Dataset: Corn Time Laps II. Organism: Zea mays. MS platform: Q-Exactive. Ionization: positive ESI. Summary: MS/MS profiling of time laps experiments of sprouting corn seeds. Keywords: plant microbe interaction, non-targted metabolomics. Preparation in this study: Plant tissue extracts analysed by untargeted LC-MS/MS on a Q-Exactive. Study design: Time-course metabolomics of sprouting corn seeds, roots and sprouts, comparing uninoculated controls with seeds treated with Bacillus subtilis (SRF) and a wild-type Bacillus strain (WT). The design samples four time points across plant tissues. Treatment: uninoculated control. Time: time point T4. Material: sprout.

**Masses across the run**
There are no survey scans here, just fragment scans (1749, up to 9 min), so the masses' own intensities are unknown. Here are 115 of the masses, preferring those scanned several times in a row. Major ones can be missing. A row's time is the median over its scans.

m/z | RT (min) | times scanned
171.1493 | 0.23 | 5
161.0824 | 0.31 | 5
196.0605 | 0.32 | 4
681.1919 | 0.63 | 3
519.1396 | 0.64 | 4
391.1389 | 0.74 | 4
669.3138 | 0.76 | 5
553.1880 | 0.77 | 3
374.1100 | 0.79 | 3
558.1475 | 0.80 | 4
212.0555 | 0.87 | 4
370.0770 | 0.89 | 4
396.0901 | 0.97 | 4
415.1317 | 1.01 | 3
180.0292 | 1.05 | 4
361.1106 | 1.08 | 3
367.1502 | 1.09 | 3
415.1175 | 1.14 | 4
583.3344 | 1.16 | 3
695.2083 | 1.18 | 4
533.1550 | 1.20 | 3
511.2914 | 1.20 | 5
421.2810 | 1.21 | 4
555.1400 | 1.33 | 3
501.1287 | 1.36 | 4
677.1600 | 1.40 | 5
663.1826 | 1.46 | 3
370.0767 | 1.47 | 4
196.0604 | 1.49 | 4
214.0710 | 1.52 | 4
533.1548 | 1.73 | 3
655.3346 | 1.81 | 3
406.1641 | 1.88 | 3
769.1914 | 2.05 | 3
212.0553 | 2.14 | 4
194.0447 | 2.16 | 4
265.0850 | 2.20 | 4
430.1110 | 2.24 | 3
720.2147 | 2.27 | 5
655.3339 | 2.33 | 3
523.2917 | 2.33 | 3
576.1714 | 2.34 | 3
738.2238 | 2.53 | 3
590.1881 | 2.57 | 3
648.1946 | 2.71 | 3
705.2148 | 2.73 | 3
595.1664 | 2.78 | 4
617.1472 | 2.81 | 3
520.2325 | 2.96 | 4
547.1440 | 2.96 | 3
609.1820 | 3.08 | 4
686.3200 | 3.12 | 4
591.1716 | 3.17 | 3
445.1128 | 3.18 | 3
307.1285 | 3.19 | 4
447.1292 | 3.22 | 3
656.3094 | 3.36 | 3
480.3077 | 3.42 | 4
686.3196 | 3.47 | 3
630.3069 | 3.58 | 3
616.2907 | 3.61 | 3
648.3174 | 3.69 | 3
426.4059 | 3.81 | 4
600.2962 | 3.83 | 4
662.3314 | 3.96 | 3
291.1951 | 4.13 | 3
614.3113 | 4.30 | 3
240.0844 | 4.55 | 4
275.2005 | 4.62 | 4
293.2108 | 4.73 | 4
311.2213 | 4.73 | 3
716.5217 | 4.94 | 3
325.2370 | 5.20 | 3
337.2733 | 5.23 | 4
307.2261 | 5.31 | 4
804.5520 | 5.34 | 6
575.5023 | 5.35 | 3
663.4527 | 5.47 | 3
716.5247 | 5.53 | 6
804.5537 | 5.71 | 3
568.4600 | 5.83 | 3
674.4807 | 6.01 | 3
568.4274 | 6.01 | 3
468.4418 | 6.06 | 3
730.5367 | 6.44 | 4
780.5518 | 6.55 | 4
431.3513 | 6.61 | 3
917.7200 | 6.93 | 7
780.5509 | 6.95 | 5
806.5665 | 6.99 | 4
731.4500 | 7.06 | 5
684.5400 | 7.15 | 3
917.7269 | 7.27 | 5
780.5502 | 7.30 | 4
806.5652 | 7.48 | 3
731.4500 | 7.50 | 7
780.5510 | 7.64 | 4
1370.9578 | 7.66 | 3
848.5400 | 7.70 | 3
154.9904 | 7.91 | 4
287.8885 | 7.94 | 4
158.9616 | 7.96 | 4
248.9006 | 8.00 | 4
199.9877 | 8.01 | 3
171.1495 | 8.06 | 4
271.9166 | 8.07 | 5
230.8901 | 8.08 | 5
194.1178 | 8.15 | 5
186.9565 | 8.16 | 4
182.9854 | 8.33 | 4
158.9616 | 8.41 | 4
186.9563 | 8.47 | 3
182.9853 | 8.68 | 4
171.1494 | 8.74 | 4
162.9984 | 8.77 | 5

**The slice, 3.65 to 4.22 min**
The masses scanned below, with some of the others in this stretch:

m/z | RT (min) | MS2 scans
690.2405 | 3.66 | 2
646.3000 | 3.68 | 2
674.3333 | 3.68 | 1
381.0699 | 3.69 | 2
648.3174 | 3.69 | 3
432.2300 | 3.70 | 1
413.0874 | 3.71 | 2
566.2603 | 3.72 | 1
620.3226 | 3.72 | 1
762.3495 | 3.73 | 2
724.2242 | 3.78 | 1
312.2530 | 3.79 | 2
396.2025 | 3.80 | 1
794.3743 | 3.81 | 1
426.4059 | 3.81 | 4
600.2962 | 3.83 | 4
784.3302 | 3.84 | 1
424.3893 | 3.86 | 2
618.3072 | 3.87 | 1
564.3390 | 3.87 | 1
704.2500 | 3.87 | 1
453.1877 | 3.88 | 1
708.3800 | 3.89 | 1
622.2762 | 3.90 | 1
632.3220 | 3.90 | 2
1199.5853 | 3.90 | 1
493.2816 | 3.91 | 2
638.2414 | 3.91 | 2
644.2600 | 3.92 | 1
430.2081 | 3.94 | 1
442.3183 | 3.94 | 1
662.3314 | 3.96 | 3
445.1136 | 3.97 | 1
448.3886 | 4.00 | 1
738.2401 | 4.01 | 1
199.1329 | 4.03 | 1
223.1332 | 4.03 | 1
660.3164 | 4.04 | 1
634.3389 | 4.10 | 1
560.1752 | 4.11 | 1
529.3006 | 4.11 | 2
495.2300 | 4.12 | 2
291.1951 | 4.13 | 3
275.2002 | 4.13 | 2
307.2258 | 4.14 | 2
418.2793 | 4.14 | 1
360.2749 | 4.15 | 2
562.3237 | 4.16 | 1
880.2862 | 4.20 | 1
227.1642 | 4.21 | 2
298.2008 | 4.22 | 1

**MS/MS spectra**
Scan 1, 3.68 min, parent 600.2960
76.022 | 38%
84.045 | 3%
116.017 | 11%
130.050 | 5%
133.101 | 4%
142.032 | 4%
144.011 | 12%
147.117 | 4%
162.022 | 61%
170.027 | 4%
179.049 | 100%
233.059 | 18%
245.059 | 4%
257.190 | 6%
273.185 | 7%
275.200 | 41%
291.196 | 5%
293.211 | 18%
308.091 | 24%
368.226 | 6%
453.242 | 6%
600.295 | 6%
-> Best ion formula, uncertain: C28H46N3O9S+.
Peak assignments:
- 600.295 = precursor
- 453.242 = C23H37N2O5S+
- 368.226 = C20H34NO3S+
- 293.211 = C18H29O3+
- 291.196 = C18H27O3+
- 275.200 = C18H27O2+
- 273.185 = C18H25O2+
- 257.190 = C18H25O+
- 162.022 = C5H8NO3S+
- 147.117 = C11H15+
- 144.011 = C5H6NO2S+
- 130.050 = C5H8NO3+
- 116.017 = C4H6NOS+
- 76.022 = C2H6NS+

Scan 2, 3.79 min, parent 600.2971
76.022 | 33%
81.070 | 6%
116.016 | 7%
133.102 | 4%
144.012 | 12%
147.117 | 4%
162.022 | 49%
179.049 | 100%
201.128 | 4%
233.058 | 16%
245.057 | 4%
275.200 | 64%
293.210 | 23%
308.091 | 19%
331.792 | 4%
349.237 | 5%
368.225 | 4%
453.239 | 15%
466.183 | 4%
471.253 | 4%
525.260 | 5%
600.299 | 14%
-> Best ion formula, uncertain: C28H46N3O9S+. Likely class: Carboxylic acids and derivatives.
Peak assignments:
- 600.299 = precursor
- 453.239 = C26H33N2O5+
- 368.225 = C20H34NO3S+
- 349.237 = C21H33O4+
- 275.200 = C18H27O2+
- 162.022 = C5H8NO3S+
- 144.012 = C5H6NO2S+
- 133.102 = C10H13+
- 116.016 = C4H6NOS+
- 81.070 = C6H9+
- 76.022 = C2H6NS+

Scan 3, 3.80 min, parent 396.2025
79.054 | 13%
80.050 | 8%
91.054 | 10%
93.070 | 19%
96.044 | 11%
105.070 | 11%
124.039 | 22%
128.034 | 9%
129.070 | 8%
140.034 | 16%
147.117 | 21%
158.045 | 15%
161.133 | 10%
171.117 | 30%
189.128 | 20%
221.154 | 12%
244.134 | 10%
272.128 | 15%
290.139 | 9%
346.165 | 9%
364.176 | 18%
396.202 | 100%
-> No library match. Ranked ion formulas (unconfirmed): C20H30NO7+ 0.76. Under C20H30NO7+: fragment formulas: 364.176 C19H26NO6+, 346.165 C19H24NO5+, 290.139 C16H20NO4+, 244.134 C15H18NO2+, 221.154 C14H21O2+, 189.128 C13H17O+, 171.117 C13H15+, 161.133 C12H17+, 158.045 C6H8NO4+, 147.117 C11H15+, 140.034 C6H6NO3+, 129.070 C10H9+, 128.034 C5H6NO3+, 124.039 C6H6NO2+, 105.070 C8H9+, 96.044 C5H6NO+, 93.070 C7H9+, 91.054 C7H7+, 80.050 C5H6N+, 79.054 C6H7+. Mass differences fit CH4O to 364.176.

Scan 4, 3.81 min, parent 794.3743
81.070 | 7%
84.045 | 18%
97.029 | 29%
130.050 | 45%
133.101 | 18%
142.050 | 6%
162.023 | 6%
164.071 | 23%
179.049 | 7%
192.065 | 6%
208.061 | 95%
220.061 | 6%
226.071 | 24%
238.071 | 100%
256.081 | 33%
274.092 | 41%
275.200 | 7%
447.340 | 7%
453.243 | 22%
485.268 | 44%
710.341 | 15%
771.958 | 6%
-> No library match. No formula scored well. Fragments with one fitting formula: 142.050 C6H8NO3+, 133.101 C10H13+, 130.050 C5H8NO3+, 97.029 C5H5O2+, 84.045 C4H6NO+, 81.070 C6H9+. Often a marker: 84.045 (glutamate or glutamine fragment); isomers are possible.

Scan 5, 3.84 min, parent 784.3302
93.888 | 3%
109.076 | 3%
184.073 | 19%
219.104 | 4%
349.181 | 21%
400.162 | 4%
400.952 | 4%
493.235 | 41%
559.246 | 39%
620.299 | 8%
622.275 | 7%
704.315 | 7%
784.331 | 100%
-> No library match. No formula scored well. Mass differences fit C6H10O5 to 622.275. Fragments with one fitting formula: 109.076 C6H9N2+.

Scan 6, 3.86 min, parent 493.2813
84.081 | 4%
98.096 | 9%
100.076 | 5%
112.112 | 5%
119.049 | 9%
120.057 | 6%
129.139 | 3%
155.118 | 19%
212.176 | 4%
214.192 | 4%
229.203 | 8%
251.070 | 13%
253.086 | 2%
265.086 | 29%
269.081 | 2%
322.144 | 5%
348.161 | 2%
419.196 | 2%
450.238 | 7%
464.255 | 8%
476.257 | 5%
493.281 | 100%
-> [M+H]+ of C28H36N4O4; a weak lead is O=C1C2c3cc(ccc3OC2c2ccc(O)cc2)C2CC(O)=NCCCN1CCCCNCCCN2 or something close to it.
Peak assignments:
- 493.281 = precursor
- 464.255 = C27H34N3O4+
- 450.238 = C26H32N3O4+
- 419.196 = C25H27N2O4+
- 322.144 = C20H20NO3+
- 265.086 = C17H13O3+
- 253.086 = C16H13O3+
- 251.070 = C16H11O3+
- 229.203 = C11H25N4O+
- 214.192 = C11H24N3O+
- 212.176 = C11H22N3O+
- 155.118 = C8H15N2O+
- 129.139 = C7H17N2+
- 120.057 = C8H8O+•
- 119.049 = C8H7O+
- 112.112 = C7H14N+
- 100.076 = C5H10NO+
- 98.096 = C6H12N+
- 84.081 = C5H10N+
Possible structures for C28H36N4O4 [M+H]+ (probability):
- O=C1C2c3cc(ccc3OC2c2ccc(O)cc2)C2CC(O)=NCCCN1CCCCNCCCN2 0.35
- O=C1CC2NCCCNCCCCN(CCCN1)C(=O)C=Cc1ccc(O)c(c1)Oc1ccc2cc1 0.12
- O=C1CC2NCCCNCCCCN(CCCN1)C(=O)C1c3c(cccc32)OC1c1ccc(O)cc1 0.11
- O=C1CC2NCCCCNCCCN(CCCN1)C(=O)C1c3cc2ccc3OC1c1ccc(O)cc1 0.06
- none of these 0.36

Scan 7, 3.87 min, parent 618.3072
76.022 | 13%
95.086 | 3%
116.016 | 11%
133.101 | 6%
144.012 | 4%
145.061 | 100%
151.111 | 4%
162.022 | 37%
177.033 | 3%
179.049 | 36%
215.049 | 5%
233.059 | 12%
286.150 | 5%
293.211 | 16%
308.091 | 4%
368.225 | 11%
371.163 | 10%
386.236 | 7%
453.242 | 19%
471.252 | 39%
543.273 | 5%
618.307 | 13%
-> Best ion formula, uncertain: C28H48N3O10S+. This scan alone may not settle the call.
Peak assignments:
- 618.307 = precursor
- 543.273 = C26H43N2O8S+
- 471.252 = C23H39N2O6S+
- 386.236 = C20H36NO4S+
- 371.163 = C17H27N2O5S+
- 368.225 = C20H34NO3S+
- 293.211 = C18H29O3+
- 286.150 = C10H24NO8+
- 162.022 = C5H8NO3S+
- 145.061 = C5H9N2O3+
- 133.101 = C10H13+
- 116.016 = C4H6NOS+
- 76.022 = C2H6NS+

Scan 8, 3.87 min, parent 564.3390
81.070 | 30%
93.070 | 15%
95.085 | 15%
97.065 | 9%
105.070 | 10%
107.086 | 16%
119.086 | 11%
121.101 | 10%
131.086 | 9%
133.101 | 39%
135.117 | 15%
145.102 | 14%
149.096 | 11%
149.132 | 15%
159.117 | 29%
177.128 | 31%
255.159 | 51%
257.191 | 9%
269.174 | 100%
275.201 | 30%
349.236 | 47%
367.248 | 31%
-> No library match. Ranked ion formulas (unconfirmed): C27H50NO11+ 0.67. The first would be C27H46O11 as [M+NH4]+. Under C27H50NO11+: peaks explained: 367.248 C21H35O5+, 275.201 C18H27O2+, 269.174 C15H25O4+, 257.191 C18H25O+, 255.159 C14H23O4+, 177.128 C12H17O+, 159.117 C12H15+, 149.132 C11H17+, 149.096 C10H13O+, 145.102 C11H13+, 135.117 C10H15+, 133.101 C10H13+, 131.086 C10H11+, 121.101 C9H13+, 119.086 C9H11+, 107.086 C8H11+, 105.070 C8H9+, 97.065 C6H9O+, 95.085 C7H11+, 93.070 C7H9+, 81.070 C6H9+.

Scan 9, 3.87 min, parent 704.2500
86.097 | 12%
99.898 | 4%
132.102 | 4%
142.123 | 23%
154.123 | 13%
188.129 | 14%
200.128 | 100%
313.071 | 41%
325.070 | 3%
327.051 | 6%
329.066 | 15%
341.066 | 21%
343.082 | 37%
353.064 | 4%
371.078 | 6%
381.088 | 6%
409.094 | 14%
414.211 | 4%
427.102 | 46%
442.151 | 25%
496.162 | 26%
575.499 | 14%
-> Ion C34H42NO15+, likely [M+H]+ of C34H41NO15; structure open.
Peak assignments:
- 496.162 = C26H26NO9+
- 442.151 = C23H24NO8+
- 427.102 = C22H19O9+
- 414.211 = C20H32NO8+
- 381.088 = C10H21O15+
- 371.078 = C19H15O8+
- 343.082 = C18H15O7+
- 341.066 = C18H13O7+
- 329.066 = C17H13O7+
- 327.051 = C17H11O7+
- 313.071 = C17H13O6+
- 200.128 = C10H18NO3+
- 188.129 = C9H18NO3+
- 154.123 = C9H16NO+
- 142.123 = C8H16NO+
- 86.097 = C5H12N+

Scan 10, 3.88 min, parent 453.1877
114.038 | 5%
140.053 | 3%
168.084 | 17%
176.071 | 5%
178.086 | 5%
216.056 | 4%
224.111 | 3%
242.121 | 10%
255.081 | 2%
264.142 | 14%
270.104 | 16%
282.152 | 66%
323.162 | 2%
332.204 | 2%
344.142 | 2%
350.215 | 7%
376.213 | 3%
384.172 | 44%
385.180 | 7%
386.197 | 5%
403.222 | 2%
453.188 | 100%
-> Composition C24H30NaO7+; not identified further. This ion alone may not settle the call.

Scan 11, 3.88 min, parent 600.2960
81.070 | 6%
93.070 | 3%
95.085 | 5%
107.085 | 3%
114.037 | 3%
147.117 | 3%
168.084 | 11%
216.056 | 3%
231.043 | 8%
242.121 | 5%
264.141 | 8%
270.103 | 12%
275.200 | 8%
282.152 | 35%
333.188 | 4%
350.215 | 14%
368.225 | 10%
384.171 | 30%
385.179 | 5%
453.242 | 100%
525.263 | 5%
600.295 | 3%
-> Best ion formula, uncertain: C28H46N3O9S+. This scan alone may not settle the call.
Peak assignments:
- 600.295 = precursor
- 525.263 = C26H41N2O7S+
- 453.242 = C23H37N2O5S+
- 385.179 = C18H29N2O5S+
- 384.171 = C18H28N2O5S+•
- 368.225 = C20H34NO3S+
- 350.215 = C20H32NO2S+
- 333.188 = C20H29O2S+
- 282.152 = C15H24NO2S+
- 275.200 = C18H27O2+
- 270.103 = C18H12N3+
- 264.141 = C15H22NOS+
- 242.121 = C12H20NO2S+
- 168.084 = C9H14NS+
- 95.085 = C7H11+
- 81.070 = C6H9+

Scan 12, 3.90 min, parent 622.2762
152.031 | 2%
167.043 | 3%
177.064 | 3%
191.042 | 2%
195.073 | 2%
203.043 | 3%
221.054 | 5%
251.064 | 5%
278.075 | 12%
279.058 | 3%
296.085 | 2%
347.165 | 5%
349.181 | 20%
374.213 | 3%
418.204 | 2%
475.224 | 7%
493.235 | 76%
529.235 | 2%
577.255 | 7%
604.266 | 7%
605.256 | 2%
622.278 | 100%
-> Ion C28H45N3NaO9S+, likely [M+Na]+ of C28H45N3O9S; structure open.
Peak assignments:
- 622.278 = precursor
- 604.266 = C28H43N3NaO8S+
- 577.255 = C27H42N2NaO8S+
- 493.235 = C23H38N2NaO6S+
- 475.224 = C23H36N2NaO5S+
- 349.181 = C18H30NaO3S+
- 221.054 = C8H10N2NaO4+
- 177.064 = C7H10N2NaO2+

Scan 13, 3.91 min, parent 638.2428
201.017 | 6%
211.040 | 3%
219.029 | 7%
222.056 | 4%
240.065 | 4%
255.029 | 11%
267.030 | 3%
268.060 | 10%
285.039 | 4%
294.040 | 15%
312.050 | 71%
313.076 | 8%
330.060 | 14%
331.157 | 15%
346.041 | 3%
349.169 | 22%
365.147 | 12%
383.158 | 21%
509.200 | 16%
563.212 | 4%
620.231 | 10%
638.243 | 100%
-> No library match. Ranked ion formulas (unconfirmed): C25H40N3O16+ 0.12. Mass differences fit H2O to 620.231, C5H7NO3 to 509.200.

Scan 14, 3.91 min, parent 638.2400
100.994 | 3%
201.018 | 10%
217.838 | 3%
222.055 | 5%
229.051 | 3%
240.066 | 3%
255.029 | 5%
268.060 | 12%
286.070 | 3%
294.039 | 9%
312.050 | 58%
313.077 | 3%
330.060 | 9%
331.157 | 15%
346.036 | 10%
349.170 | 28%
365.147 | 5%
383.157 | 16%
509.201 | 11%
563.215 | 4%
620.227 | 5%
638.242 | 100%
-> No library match. Ranked ion formulas (unconfirmed): C25H40N3O16+ 0.64. The first would be C25H39N3O16 as [M+H]+. Under C25H40N3O16+: fragments: 620.227 C25H38N3O15+, 330.060 C16H12NO7+, 312.050 C16H10NO6+, 268.060 C15H10NO4+, 240.066 C14H10NO3+, 229.051 C13H9O4+, 222.055 C14H8NO2+.

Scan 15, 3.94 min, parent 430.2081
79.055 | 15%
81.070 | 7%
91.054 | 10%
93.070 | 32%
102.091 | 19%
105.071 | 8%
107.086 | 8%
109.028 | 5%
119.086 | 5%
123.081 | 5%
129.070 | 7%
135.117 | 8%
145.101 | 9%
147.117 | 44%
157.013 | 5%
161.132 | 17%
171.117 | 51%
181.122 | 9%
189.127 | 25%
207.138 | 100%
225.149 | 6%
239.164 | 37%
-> Ion C20H32NO9+, likely [M+NH4]+ of C20H28O9; structure open.
Peak assignments:
- 239.164 = C14H23O3+
- 225.149 = C13H21O3+
- 207.138 = C13H19O2+
- 189.127 = C13H17O+
- 181.122 = C11H17O2+
- 171.117 = C13H15+
- 161.132 = C12H17+
- 157.013 = C6H5O5+
- 147.117 = C11H15+
- 145.101 = C11H13+
- 135.117 = C10H15+
- 129.070 = C10H9+
- 123.081 = C8H11O+
- 119.086 = C9H11+
- 109.028 = C6H5O2+
- 107.086 = C8H11+
- 105.071 = C8H9+
- 93.070 = C7H9+
- 91.054 = C7H7+
- 81.070 = C6H9+
- 79.055 = C6H7+

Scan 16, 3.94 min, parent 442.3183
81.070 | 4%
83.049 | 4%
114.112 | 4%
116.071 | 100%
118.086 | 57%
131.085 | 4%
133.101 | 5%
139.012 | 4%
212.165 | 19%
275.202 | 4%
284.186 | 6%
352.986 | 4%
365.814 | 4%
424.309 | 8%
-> Best ion formula, uncertain: C24H44NO6+. This scan alone may not settle the call.
Peak assignments:
- 284.186 = C15H26NO4+
- 212.165 = C12H22NO2+
- 133.101 = C10H13+
- 131.085 = C10H11+
- 118.086 = C5H12NO2+
- 116.071 = C5H10NO2+
- 83.049 = C5H7O+

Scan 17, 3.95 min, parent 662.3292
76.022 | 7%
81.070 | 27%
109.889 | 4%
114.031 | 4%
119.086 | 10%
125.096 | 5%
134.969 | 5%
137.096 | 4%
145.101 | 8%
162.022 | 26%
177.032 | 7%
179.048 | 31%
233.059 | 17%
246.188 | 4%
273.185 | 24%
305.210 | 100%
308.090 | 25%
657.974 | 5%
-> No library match. No formula scored well. Fragments with one fitting formula: 145.101 C11H13+, 119.086 C9H11+, 81.070 C6H9+.

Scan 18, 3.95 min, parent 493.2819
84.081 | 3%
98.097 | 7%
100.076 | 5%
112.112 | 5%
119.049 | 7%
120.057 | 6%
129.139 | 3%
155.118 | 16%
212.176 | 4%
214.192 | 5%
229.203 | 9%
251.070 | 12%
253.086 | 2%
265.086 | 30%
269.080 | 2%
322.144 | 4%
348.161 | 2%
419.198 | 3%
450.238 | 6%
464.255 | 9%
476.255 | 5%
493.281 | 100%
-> [M+H]+ of C28H36N4O4; a weak lead is O=C1C2c3cc(ccc3OC2c2ccc(O)cc2)C2CC(O)=NCCCN1CCCCNCCCN2 or something close to it.
Peak assignments:
- 493.281 = precursor
- 476.255 = C28H34N3O4+
- 464.255 = C27H34N3O4+
- 450.238 = C26H32N3O4+
- 419.198 = C25H27N2O4+
- 348.161 = C22H22NO3+
- 322.144 = C20H20NO3+
- 269.080 = C16H13O4+
- 265.086 = C17H13O3+
- 253.086 = C16H13O3+
- 251.070 = C16H11O3+
- 229.203 = C11H25N4O+
- 214.192 = C11H24N3O+
- 212.176 = C11H22N3O+
- 155.118 = C8H15N2O+
- 129.139 = C7H17N2+
- 120.057 = C8H8O+•
- 119.049 = C8H7O+
- 112.112 = C7H14N+
- 100.076 = C5H10NO+
- 98.097 = C6H12N+
- 84.081 = C5H10N+
Possible structures for C28H36N4O4 [M+H]+ (probability):
- O=C1C2c3cc(ccc3OC2c2ccc(O)cc2)C2CC(O)=NCCCN1CCCCNCCCN2 0.35
- O=C1CC2NCCCNCCCCN(CCCN1)C(=O)C=Cc1ccc(O)c(c1)Oc1ccc2cc1 0.12
- O=C1CC2NCCCNCCCCN(CCCN1)C(=O)C1c3c(cccc32)OC1c1ccc(O)cc1 0.11
- O=C1CC2NCCCCNCCCN(CCCN1)C(=O)C1c3cc2ccc3OC1c1ccc(O)cc1 0.06
- none of these 0.36

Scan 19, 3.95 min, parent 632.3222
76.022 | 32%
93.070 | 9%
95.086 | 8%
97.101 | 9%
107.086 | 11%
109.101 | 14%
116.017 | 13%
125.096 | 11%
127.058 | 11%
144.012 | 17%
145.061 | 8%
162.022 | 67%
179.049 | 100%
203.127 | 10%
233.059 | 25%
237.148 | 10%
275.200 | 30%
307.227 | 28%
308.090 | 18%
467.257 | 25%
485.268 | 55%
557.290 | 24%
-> Ion C29H50N3O10S+, likely [M+H]+ of C29H49N3O10S; structure open. Likely class: Carboxylic acids and derivatives.
Peak assignments:
- 557.290 = C27H45N2O8S+
- 485.268 = C24H41N2O6S+
- 467.257 = C24H39N2O5S+
- 308.090 = C10H18N3O6S+
- 307.227 = C19H31O3+
- 275.200 = C18H27O2+
- 237.148 = C14H21O3+
- 203.127 = C10H19O4+
- 162.022 = C5H8NO3S+
- 145.061 = C5H9N2O3+
- 144.012 = C5H6NO2S+
- 127.058 = C7H11S+
- 125.096 = C8H13O+
- 116.017 = C4H6NOS+
- 109.101 = C8H13+
- 107.086 = C8H11+
- 97.101 = C7H13+
- 95.086 = C7H11+
- 93.070 = C7H9+
- 76.022 = C2H6NS+

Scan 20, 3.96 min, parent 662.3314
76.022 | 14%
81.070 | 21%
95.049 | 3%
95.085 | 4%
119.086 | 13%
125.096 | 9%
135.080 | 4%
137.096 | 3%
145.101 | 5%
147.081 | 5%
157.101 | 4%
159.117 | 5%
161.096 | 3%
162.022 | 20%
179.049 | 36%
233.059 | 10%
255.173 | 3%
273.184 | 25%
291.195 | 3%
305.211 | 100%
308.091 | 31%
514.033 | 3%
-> Best ion formula, uncertain: C30H52N3O11S+. This scan alone may not settle the call.
Peak assignments:
- 305.211 = C19H29O3+
- 273.184 = C18H25O2+
- 162.022 = C5H8NO3S+
- 159.117 = C12H15+
- 147.081 = C10H11O+
- 145.101 = C11H13+
- 135.080 = C9H11O+
- 125.096 = C8H13O+
- 119.086 = C9H11+
- 95.085 = C7H11+
- 81.070 = C6H9+
- 76.022 = C2H6NS+

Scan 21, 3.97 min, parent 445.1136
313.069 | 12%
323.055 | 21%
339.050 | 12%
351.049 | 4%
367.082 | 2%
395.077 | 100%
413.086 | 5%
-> Best ion formula, uncertain: C22H21O10+.
Peak assignments:
- 413.086 = C21H17O9+
- 395.077 = C21H15O8+
- 351.049 = C19H11O7+
- 339.050 = C18H11O7+
- 323.055 = C18H11O6+
- 313.069 = C17H13O6+

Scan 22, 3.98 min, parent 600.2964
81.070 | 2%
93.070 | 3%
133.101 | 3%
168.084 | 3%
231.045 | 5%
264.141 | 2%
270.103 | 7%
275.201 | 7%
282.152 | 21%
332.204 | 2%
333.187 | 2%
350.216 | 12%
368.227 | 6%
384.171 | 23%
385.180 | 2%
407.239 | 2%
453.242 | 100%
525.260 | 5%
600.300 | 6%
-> Elutes with scan 12, and together they fit one molecule, C28H45N3O9S, as [M+Na]+ there and [M+H]+ here. So this ion is probably C28H46N3O9S+.
Peak assignments:
- 600.300 = precursor
- 453.242 = C23H37N2O5S+
- 384.171 = C18H28N2O5S+•
- 282.152 = C15H24NO2S+
- 275.201 = C18H27O2+
- 270.103 = C18H12N3+

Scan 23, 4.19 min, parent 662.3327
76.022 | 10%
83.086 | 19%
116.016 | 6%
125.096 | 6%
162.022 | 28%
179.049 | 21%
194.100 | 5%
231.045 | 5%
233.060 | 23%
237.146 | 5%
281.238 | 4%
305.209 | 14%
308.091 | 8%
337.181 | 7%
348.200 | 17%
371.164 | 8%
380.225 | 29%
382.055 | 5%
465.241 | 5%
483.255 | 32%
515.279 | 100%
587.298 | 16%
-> Best ion formula, uncertain: C30H52N3O11S+. This scan alone may not settle the call.
Peak assignments:
- 587.298 = C28H47N2O9S+
- 515.279 = C25H43N2O7S+
- 382.055 = C11H16N3O10S+
- 380.225 = C21H34NO3S+
- 305.209 = C17H27N3O2+•
- 194.100 = C11H16NS+
- 162.022 = C5H8NO3S+
- 125.096 = C8H13O+
- 116.016 = C4H6NOS+
- 83.086 = C6H11+
- 76.022 = C2H6NS+

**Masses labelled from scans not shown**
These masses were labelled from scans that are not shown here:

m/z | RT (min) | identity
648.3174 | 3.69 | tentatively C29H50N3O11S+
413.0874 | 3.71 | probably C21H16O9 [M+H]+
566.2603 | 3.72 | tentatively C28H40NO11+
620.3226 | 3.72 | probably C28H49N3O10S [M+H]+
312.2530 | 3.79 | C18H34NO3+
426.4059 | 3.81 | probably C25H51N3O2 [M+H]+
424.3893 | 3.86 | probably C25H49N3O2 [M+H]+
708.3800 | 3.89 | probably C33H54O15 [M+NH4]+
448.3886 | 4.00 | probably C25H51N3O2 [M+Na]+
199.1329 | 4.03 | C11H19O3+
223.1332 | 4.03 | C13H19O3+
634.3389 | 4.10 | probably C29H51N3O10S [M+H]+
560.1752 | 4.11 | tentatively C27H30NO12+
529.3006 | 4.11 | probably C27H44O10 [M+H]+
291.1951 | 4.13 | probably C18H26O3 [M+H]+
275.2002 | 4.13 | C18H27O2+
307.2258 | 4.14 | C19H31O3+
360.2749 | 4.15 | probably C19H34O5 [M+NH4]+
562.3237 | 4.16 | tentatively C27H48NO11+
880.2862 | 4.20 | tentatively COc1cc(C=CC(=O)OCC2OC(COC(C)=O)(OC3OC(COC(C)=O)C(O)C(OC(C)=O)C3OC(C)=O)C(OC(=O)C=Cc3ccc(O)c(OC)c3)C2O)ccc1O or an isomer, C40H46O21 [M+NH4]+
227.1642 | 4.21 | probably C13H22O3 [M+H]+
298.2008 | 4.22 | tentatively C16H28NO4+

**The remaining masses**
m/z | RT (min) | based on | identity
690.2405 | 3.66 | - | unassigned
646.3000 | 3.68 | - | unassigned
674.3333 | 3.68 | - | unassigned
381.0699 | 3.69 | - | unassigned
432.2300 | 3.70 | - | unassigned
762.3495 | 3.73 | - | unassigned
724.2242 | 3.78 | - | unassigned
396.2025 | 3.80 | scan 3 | unassigned
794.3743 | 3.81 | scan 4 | unassigned
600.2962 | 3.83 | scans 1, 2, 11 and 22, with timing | probably [M+H]+ of the molecule that gives 622.2762 (C28H45N3O9S)
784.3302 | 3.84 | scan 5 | unassigned
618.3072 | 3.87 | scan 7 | tentatively C28H48N3O10S+
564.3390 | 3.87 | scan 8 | unassigned
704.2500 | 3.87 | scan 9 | probably C34H41NO15 [M+H]+
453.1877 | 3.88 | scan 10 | probably C24H30NaO7+
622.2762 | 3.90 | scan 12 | probably C28H45N3O9S [M+Na]+
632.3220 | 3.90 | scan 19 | probably C29H49N3O10S [M+H]+
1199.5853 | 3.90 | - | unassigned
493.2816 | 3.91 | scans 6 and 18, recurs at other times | tentatively O=C1C2c3cc(ccc3OC2c2ccc(O)cc2)C2CC(O)=NCCCN1CCCCNCCCN2 or an isomer, C28H36N4O4 [M+H]+ (perhaps background, or a peak's tail)
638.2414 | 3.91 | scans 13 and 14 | unassigned
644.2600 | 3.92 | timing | probably [M+2Na-H]+ of the molecule that gives 622.2762 (C28H45N3O9S)
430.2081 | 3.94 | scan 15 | probably C20H28O9 [M+NH4]+
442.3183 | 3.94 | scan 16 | tentatively C24H44NO6+
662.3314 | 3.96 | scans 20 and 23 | tentatively C30H52N3O11S+
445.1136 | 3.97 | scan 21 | tentatively C22H21O10+
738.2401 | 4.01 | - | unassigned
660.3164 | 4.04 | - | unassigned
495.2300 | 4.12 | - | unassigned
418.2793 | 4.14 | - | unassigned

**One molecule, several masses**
- At 3.90 min, 3 masses probably come from one molecule, C28H45N3O9S: 622.2762 [M+Na]+, 600.2962 [M+H]+ and 644.2600 [M+2Na-H]+.